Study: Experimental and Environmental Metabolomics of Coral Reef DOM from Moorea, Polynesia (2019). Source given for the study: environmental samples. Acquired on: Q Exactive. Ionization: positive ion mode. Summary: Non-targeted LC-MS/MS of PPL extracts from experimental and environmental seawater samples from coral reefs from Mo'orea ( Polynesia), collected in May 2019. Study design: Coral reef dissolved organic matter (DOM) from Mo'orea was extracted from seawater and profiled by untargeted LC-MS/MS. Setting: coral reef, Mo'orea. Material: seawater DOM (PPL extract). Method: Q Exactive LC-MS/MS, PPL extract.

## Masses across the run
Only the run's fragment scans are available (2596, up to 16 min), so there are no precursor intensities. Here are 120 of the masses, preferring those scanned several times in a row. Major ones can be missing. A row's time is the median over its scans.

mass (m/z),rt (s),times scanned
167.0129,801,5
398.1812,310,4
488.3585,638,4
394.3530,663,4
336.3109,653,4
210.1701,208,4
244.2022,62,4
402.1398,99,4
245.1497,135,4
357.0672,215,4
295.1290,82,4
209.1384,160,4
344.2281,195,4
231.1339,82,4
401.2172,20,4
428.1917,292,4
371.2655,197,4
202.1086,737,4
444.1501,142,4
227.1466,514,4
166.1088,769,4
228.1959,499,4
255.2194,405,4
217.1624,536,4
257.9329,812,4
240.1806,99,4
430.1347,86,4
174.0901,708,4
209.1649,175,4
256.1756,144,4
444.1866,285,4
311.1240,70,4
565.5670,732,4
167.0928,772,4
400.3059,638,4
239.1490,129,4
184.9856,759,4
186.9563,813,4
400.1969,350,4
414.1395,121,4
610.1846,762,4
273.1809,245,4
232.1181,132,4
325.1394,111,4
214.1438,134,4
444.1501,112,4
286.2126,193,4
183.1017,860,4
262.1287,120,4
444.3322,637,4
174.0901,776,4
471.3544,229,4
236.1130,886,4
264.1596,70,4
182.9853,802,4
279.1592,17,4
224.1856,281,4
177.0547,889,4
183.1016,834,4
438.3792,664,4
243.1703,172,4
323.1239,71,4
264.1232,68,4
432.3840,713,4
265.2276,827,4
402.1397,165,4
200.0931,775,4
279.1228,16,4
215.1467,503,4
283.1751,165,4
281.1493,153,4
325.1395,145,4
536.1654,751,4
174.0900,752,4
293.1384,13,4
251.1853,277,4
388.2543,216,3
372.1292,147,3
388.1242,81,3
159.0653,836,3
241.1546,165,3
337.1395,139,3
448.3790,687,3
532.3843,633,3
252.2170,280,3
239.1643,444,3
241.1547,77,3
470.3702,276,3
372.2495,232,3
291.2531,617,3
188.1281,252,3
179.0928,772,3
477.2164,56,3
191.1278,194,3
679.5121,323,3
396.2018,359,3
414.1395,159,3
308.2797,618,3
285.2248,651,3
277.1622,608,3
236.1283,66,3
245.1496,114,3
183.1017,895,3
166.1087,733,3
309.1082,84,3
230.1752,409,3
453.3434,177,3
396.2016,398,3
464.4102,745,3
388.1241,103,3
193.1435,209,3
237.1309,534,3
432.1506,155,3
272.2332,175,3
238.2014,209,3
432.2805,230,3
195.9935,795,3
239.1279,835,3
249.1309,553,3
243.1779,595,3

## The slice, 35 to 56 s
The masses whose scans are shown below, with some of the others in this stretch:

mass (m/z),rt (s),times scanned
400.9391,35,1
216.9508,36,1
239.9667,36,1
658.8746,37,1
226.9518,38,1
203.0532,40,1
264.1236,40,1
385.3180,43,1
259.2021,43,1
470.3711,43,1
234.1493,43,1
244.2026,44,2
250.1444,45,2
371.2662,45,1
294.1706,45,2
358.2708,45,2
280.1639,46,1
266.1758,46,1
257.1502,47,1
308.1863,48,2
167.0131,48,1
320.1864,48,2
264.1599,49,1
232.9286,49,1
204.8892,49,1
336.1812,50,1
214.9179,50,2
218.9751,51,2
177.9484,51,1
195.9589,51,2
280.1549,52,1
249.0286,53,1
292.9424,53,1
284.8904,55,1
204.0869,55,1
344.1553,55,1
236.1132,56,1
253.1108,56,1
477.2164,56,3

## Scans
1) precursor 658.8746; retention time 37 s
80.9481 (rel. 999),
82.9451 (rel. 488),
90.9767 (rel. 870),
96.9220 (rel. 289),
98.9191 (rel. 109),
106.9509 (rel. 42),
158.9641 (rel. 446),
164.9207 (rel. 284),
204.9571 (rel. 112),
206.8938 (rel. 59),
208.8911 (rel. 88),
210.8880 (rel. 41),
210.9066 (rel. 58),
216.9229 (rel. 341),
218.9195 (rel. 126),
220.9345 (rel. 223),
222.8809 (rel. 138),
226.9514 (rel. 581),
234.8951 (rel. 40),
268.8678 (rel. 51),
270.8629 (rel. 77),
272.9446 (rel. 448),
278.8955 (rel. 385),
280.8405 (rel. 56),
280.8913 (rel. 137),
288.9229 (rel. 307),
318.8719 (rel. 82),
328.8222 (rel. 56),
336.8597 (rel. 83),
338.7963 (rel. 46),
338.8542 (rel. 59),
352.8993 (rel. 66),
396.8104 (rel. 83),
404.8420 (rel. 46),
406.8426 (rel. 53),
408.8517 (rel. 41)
Likely inorganic or metal-containing ion.

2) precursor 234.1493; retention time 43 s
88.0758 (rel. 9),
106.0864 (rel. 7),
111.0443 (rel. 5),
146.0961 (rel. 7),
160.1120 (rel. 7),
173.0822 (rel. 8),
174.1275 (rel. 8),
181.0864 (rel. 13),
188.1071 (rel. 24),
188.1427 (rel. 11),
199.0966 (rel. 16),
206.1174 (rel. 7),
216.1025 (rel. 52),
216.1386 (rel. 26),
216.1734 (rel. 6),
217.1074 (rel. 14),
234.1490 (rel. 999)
Ion formula C14H20NO2+; adduct and structure open.
Peaks:
- 88.0758 = C4H10NO+
- 106.0864 = C4H12NO2+
- 111.0443 = C6H7O2+
- 146.0961 = C10H12N+
- 160.1120 = C11H14N+
- 174.1275 = C12H16N+
- 188.1071 = C12H14NO+
- 188.1427 = C13H18N+
- 206.1174 = C12H16NO2+
- 216.1386 = C14H18NO+
- 234.1490 = C14H20NO2+ (precursor)

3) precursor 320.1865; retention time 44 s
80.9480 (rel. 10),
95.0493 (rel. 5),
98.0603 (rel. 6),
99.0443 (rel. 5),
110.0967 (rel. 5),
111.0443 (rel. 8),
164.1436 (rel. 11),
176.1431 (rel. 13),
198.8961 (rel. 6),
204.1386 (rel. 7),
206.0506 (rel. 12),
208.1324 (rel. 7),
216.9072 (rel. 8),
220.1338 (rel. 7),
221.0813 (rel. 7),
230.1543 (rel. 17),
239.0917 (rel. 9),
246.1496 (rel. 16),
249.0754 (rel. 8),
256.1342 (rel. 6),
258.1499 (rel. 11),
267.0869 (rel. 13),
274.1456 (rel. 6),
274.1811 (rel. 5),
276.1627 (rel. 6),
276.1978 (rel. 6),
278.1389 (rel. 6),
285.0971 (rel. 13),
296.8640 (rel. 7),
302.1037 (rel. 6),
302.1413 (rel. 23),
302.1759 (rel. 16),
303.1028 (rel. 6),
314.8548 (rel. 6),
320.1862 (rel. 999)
Likely formula C18H25NO4 ([M+H]+, ion C18H26NO4+).
Possible structures for C18H25NO4 [M+H]+ (probability):
- CC1=CC2(CCCCN3C(C4CC(C)C(=O)O4)CCC32)OC1=O: 0.10
- something else: 0.90
Peaks:
- 95.0493 = C6H7O+
- 98.0603 = C5H8NO+
- 99.0443 = C5H7O2+
- 110.0967 = C7H12N+
- 111.0443 = C6H7O2+
- 164.1436 = C11H18N+
- 176.1431 = C12H18N+
- 204.1386 = C13H18NO+
- 208.1324 = C12H18NO2+
- 220.1338 = C13H18NO2+
- 221.0813 = C12H13O4+
- 230.1543 = C15H20NO+
- 246.1496 = C15H20NO2+
- 256.1342 = C16H18NO2+
- 258.1499 = C16H20NO2+
- 274.1811 = C17H24NO2+
- 278.1389 = C15H20NO4+
- 302.1759 = C18H24NO3+
- 320.1862 = C18H26NO4+ (precursor)

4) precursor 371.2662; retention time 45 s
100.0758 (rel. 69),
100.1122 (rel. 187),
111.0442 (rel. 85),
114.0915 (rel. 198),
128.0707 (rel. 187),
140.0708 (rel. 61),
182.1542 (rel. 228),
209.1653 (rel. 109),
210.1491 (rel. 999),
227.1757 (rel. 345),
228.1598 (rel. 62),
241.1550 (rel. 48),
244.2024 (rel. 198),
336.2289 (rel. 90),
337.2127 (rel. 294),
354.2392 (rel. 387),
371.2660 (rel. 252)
Likely N'-[6-[(6-amino-6-oxohexanoyl)amino]hexyl]hexanediamide, NC(=O)CCCCC(=O)NCCCCCCNC(=O)CCCCC(N)=O (C18H34N4O4, [M+H]+).
Possible structures for C18H34N4O4 [M+H]+ (probability):
- N'-[6-[(6-amino-6-oxohexanoyl)amino]hexyl]hexanediamide, NC(=O)CCCCC(=O)NCCCCCCNC(=O)CCCCC(N)=O: 0.76
- something else: 0.24
Peaks:
- 100.0758 = C5H10NO+ (piece *CCCCC(N)=O)
- 100.1122 = C6H14N+
- 111.0442 = C6H7O2+
- 114.0915 = C6H12NO+
- 128.0707 = C6H10NO2+ (piece *C(=O)CCCCC(N)=O)
- 140.0708 = C7H10NO2+
- 182.1542 = C11H20NO+
- 209.1653 = C12H21N2O+
- 210.1491 = C12H20NO2+
- 227.1757 = C12H23N2O2+ (piece *CCCCCCNC(=O)CCCCC(N)=O)
- 228.1598 = C12H22NO3+
- 241.1550 = C12H21N2O3+
- 244.2024 = C12H26N3O2+ (piece *NCCCCCCNC(=O)CCCCC(N)=O)
- 336.2289 = C18H30N3O3+
- 354.2392 = C18H32N3O4+
- 371.2660 = C18H35N4O4+ (precursor)

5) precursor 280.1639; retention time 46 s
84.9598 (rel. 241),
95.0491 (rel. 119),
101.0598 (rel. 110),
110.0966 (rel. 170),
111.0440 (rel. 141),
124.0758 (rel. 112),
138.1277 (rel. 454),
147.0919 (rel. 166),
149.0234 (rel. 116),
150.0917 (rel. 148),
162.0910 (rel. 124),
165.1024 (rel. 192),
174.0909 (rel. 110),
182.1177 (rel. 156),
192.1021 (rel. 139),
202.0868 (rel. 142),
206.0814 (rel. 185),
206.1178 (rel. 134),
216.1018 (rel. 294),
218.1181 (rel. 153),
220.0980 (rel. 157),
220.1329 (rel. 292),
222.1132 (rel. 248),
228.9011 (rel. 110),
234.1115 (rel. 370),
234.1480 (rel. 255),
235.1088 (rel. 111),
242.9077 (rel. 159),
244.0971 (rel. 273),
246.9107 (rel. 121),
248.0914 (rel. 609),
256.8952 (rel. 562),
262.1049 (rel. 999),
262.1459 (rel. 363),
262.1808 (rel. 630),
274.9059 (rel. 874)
By mass alone: 165.1024 C9H13N2O+, 162.0910 C10H12NO+, 147.0919 C9H11N2+, 138.1277 C9H16N+, 124.0758 C7H10NO+, 111.0440 C6H7O2+, 110.0966 C7H12N+, 101.0598 C5H9O2+, 95.0491 C6H7O+. No formula scored well. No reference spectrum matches.

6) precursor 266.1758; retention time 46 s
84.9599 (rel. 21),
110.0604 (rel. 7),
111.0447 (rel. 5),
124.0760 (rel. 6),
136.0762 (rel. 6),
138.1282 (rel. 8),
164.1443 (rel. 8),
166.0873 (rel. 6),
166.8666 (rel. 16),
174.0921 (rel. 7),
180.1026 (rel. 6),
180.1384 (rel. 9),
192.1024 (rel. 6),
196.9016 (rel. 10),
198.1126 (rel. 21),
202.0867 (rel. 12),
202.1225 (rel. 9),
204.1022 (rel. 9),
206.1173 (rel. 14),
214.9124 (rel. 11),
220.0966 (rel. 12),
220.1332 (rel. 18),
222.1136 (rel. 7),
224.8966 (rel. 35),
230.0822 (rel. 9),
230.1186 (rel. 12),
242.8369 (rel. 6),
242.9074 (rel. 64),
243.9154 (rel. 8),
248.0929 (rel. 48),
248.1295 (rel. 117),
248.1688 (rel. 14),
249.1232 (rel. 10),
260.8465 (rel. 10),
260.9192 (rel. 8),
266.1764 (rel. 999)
Ion formula C15H24NO3+; adduct and structure open. A better scan would help confirm this.

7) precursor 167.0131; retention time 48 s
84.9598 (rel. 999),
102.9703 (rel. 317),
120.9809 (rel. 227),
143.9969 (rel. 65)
Likely inorganic or metal-containing ion.

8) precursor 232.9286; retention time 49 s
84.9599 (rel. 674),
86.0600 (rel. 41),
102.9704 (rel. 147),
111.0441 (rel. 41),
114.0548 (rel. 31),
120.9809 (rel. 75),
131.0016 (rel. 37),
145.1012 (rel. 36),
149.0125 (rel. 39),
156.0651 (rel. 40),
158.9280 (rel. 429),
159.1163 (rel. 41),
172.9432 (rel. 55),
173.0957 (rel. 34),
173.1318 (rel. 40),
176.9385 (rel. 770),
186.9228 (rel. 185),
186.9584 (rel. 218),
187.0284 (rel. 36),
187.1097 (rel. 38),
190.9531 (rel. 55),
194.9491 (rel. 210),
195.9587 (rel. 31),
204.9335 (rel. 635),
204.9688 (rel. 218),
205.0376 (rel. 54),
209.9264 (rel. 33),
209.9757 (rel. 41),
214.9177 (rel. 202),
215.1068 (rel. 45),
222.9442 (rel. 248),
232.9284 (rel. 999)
Likely inorganic or metal-containing ion.

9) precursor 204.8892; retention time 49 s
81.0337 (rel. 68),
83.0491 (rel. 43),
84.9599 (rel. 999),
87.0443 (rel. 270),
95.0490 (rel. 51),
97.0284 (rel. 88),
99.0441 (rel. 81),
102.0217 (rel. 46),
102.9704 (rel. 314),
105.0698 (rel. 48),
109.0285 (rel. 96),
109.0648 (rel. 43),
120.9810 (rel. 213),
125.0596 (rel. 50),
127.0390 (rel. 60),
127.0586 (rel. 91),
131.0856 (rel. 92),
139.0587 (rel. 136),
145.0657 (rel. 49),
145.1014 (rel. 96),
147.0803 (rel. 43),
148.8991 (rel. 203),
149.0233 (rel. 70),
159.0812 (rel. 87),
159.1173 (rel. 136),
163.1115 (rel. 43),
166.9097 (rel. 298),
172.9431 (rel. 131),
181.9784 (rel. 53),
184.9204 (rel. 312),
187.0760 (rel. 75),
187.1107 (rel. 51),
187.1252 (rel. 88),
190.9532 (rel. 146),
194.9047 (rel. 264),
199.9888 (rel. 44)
No formula scored well. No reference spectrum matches.

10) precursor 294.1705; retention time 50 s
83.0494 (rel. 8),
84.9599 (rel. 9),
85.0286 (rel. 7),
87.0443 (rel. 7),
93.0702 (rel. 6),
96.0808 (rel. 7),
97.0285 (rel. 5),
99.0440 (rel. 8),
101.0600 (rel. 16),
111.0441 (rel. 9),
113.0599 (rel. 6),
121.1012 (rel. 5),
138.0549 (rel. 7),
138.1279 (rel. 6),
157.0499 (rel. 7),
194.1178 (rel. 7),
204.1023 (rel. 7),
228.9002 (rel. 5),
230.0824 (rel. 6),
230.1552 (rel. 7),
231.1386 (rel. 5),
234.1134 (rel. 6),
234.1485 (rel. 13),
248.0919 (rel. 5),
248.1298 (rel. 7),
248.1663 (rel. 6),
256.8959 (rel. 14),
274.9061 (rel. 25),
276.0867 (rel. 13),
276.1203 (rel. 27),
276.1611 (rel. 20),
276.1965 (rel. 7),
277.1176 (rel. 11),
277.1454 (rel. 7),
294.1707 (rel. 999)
Ion formula probably C16H24NO4+.

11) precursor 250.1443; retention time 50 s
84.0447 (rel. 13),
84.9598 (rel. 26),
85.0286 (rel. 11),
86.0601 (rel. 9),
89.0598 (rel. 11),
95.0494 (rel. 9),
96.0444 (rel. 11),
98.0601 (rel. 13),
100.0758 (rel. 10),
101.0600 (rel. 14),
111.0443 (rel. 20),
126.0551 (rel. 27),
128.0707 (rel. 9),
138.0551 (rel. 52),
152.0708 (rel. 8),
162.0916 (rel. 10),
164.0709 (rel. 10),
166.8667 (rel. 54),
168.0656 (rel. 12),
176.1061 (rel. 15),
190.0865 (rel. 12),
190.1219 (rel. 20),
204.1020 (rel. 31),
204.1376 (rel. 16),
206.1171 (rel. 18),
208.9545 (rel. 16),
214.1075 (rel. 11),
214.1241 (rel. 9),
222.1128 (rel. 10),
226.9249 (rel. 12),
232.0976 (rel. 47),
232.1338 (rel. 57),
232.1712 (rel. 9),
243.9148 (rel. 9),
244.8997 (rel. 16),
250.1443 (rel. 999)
Ion formula probably C14H20NO3+.
Peaks:
- 84.0447 = C4H6NO+
- 85.0286 = C4H5O2+
- 86.0601 = C4H8NO+
- 95.0494 = C6H7O+
- 96.0444 = C5H6NO+
- 98.0601 = C5H8NO+
- 100.0758 = C5H10NO+
- 101.0600 = C5H9O2+
- 111.0443 = C6H7O2+
- 126.0551 = C6H8NO2+
- 128.0707 = C6H10NO2+
- 138.0551 = C7H8NO2+
- 152.0708 = C8H10NO2+
- 162.0916 = C10H12NO+
- 164.0709 = C9H10NO2+
- 168.0656 = C8H10NO3+
- 176.1061 = C11H14NO+
- 190.0865 = C11H12NO2+
- 190.1219 = C12H16NO+
- 204.1020 = C12H14NO2+
- 204.1376 = C13H18NO+
- 206.1171 = C12H16NO2+
- 222.1128 = C12H16NO3+
- 232.1338 = C14H18NO2+
- 250.1443 = C14H20NO3+ (precursor)

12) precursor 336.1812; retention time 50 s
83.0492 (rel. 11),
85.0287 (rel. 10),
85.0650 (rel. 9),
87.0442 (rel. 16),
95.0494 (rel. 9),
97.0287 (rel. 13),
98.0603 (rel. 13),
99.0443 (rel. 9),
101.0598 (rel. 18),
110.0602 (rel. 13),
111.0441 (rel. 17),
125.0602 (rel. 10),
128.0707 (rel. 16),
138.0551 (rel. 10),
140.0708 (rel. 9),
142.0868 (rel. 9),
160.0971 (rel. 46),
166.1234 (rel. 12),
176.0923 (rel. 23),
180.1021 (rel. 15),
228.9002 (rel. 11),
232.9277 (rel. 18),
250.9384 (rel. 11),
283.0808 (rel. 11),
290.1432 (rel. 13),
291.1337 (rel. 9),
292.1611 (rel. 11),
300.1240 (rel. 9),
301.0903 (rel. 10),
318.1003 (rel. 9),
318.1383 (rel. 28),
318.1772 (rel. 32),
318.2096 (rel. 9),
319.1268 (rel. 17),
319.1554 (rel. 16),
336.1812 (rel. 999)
Ion formula C18H26NO5+; adduct and structure open. A better scan would help confirm this.
Possible structures for C18H22O5 [M+NH4]+ (probability):
- Zearalenone, CC1CCCC(=O)CCCC=Cc2cc(O)cc(O)c2C(=O)O1: 0.19
- Eurycolactone D, CC1CC(=O)C2(C)C1=CC(=O)C1(C)C3C(=O)OC(C3C)C(O)C21: 0.06
- something else: 0.75
Peaks:
- 83.0492 = C5H7O+
- 85.0287 = C4H5O2+
- 85.0650 = C5H9O+
- 87.0442 = C4H7O2+
- 95.0494 = C6H7O+
- 97.0287 = C5H5O2+
- 98.0603 = C5H8NO+
- 99.0443 = C5H7O2+
- 101.0598 = C5H9O2+
- 110.0602 = C6H8NO+
- 111.0441 = C6H7O2+
- 125.0602 = C7H9O2+
- 128.0707 = C6H10NO2+
- 138.0551 = C7H8NO2+
- 140.0708 = C7H10NO2+
- 142.0868 = C7H12NO2+
- 160.0971 = C7H14NO3+
- 166.1234 = C10H16NO+
- 176.0923 = C7H14NO4+
- 180.1021 = C10H14NO2+
- 336.1812 = C18H26NO5+ (precursor)

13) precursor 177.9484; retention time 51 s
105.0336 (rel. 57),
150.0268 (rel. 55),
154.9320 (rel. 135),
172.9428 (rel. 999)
Likely inorganic or metal-containing ion.

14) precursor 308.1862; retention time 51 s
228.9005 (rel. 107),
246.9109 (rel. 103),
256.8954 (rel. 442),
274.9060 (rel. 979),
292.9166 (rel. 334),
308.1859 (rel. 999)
Ion formula C17H26NO4+; adduct and structure open. A better scan would help confirm this. Much of the strong signal is not assigned to this ion.

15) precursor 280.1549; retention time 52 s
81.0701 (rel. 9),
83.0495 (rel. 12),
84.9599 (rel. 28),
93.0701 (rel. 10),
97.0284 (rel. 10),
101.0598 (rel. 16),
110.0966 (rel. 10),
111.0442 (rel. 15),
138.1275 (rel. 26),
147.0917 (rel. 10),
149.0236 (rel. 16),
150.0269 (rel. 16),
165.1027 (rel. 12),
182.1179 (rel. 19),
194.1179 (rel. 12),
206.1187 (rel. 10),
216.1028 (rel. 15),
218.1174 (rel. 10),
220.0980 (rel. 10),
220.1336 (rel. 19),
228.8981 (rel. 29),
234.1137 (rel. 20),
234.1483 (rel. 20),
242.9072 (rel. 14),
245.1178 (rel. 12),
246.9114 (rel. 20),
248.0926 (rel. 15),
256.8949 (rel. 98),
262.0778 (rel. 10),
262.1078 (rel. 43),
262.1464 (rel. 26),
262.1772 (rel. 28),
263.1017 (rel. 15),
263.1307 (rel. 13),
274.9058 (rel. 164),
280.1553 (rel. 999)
Ion formula probably C15H22NO4+. A better scan would help confirm this.

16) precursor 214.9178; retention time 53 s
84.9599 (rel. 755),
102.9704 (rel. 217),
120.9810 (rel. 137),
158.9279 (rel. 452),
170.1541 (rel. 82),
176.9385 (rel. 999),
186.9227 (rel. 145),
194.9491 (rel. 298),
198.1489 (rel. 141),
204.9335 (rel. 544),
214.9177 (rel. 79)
Likely inorganic or metal-containing ion.

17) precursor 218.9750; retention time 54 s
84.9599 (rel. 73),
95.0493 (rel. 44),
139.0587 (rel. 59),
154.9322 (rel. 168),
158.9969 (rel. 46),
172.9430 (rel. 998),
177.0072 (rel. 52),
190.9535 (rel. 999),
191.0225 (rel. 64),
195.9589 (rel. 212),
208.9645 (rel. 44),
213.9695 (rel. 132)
Likely inorganic or metal-containing ion.

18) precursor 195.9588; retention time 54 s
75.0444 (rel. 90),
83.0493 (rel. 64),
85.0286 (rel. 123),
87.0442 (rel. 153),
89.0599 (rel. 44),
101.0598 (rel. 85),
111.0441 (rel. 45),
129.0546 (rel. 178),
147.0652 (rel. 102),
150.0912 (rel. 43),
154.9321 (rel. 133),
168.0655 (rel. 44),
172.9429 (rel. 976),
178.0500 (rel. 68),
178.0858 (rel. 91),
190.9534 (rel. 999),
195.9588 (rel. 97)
Likely inorganic or metal-containing ion. A better scan would help confirm this.

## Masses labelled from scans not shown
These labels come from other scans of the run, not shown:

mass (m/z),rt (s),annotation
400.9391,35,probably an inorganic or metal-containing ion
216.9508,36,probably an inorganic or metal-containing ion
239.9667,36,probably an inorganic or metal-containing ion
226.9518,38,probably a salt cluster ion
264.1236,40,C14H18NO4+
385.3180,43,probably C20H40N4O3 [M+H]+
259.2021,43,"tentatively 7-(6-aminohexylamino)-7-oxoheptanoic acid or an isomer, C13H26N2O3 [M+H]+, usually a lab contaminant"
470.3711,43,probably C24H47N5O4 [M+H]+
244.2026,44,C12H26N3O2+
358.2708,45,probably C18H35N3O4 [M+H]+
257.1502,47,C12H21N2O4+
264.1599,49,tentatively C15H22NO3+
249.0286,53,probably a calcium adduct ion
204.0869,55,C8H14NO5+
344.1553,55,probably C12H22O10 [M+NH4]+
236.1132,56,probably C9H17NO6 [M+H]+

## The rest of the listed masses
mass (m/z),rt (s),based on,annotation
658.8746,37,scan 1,probably an inorganic or metal-containing ion
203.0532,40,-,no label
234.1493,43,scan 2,C14H20NO2+
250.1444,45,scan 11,tentatively C14H20NO3+
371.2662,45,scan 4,"likely N'-[6-[(6-amino-6-oxohexanoyl)amino]hexyl]hexanediamide, C18H34N4O4 [M+H]+, usually a lab contaminant"
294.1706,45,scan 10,tentatively C16H24NO4+
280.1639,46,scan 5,no label
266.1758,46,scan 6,probably C15H24NO3+
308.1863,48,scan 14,probably C17H26NO4+ (the spectrum may be mixed)
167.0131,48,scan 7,probably an inorganic or metal-containing ion
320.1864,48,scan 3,probably C18H25NO4 [M+H]+
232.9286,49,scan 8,probably an inorganic or metal-containing ion
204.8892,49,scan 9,no label
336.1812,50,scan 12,probably C18H26NO5+
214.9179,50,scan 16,probably an inorganic or metal-containing ion
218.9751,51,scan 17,probably an inorganic or metal-containing ion
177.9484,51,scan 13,probably an inorganic or metal-containing ion
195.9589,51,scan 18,probably an inorganic or metal-containing ion
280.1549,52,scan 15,tentatively C15H22NO4+
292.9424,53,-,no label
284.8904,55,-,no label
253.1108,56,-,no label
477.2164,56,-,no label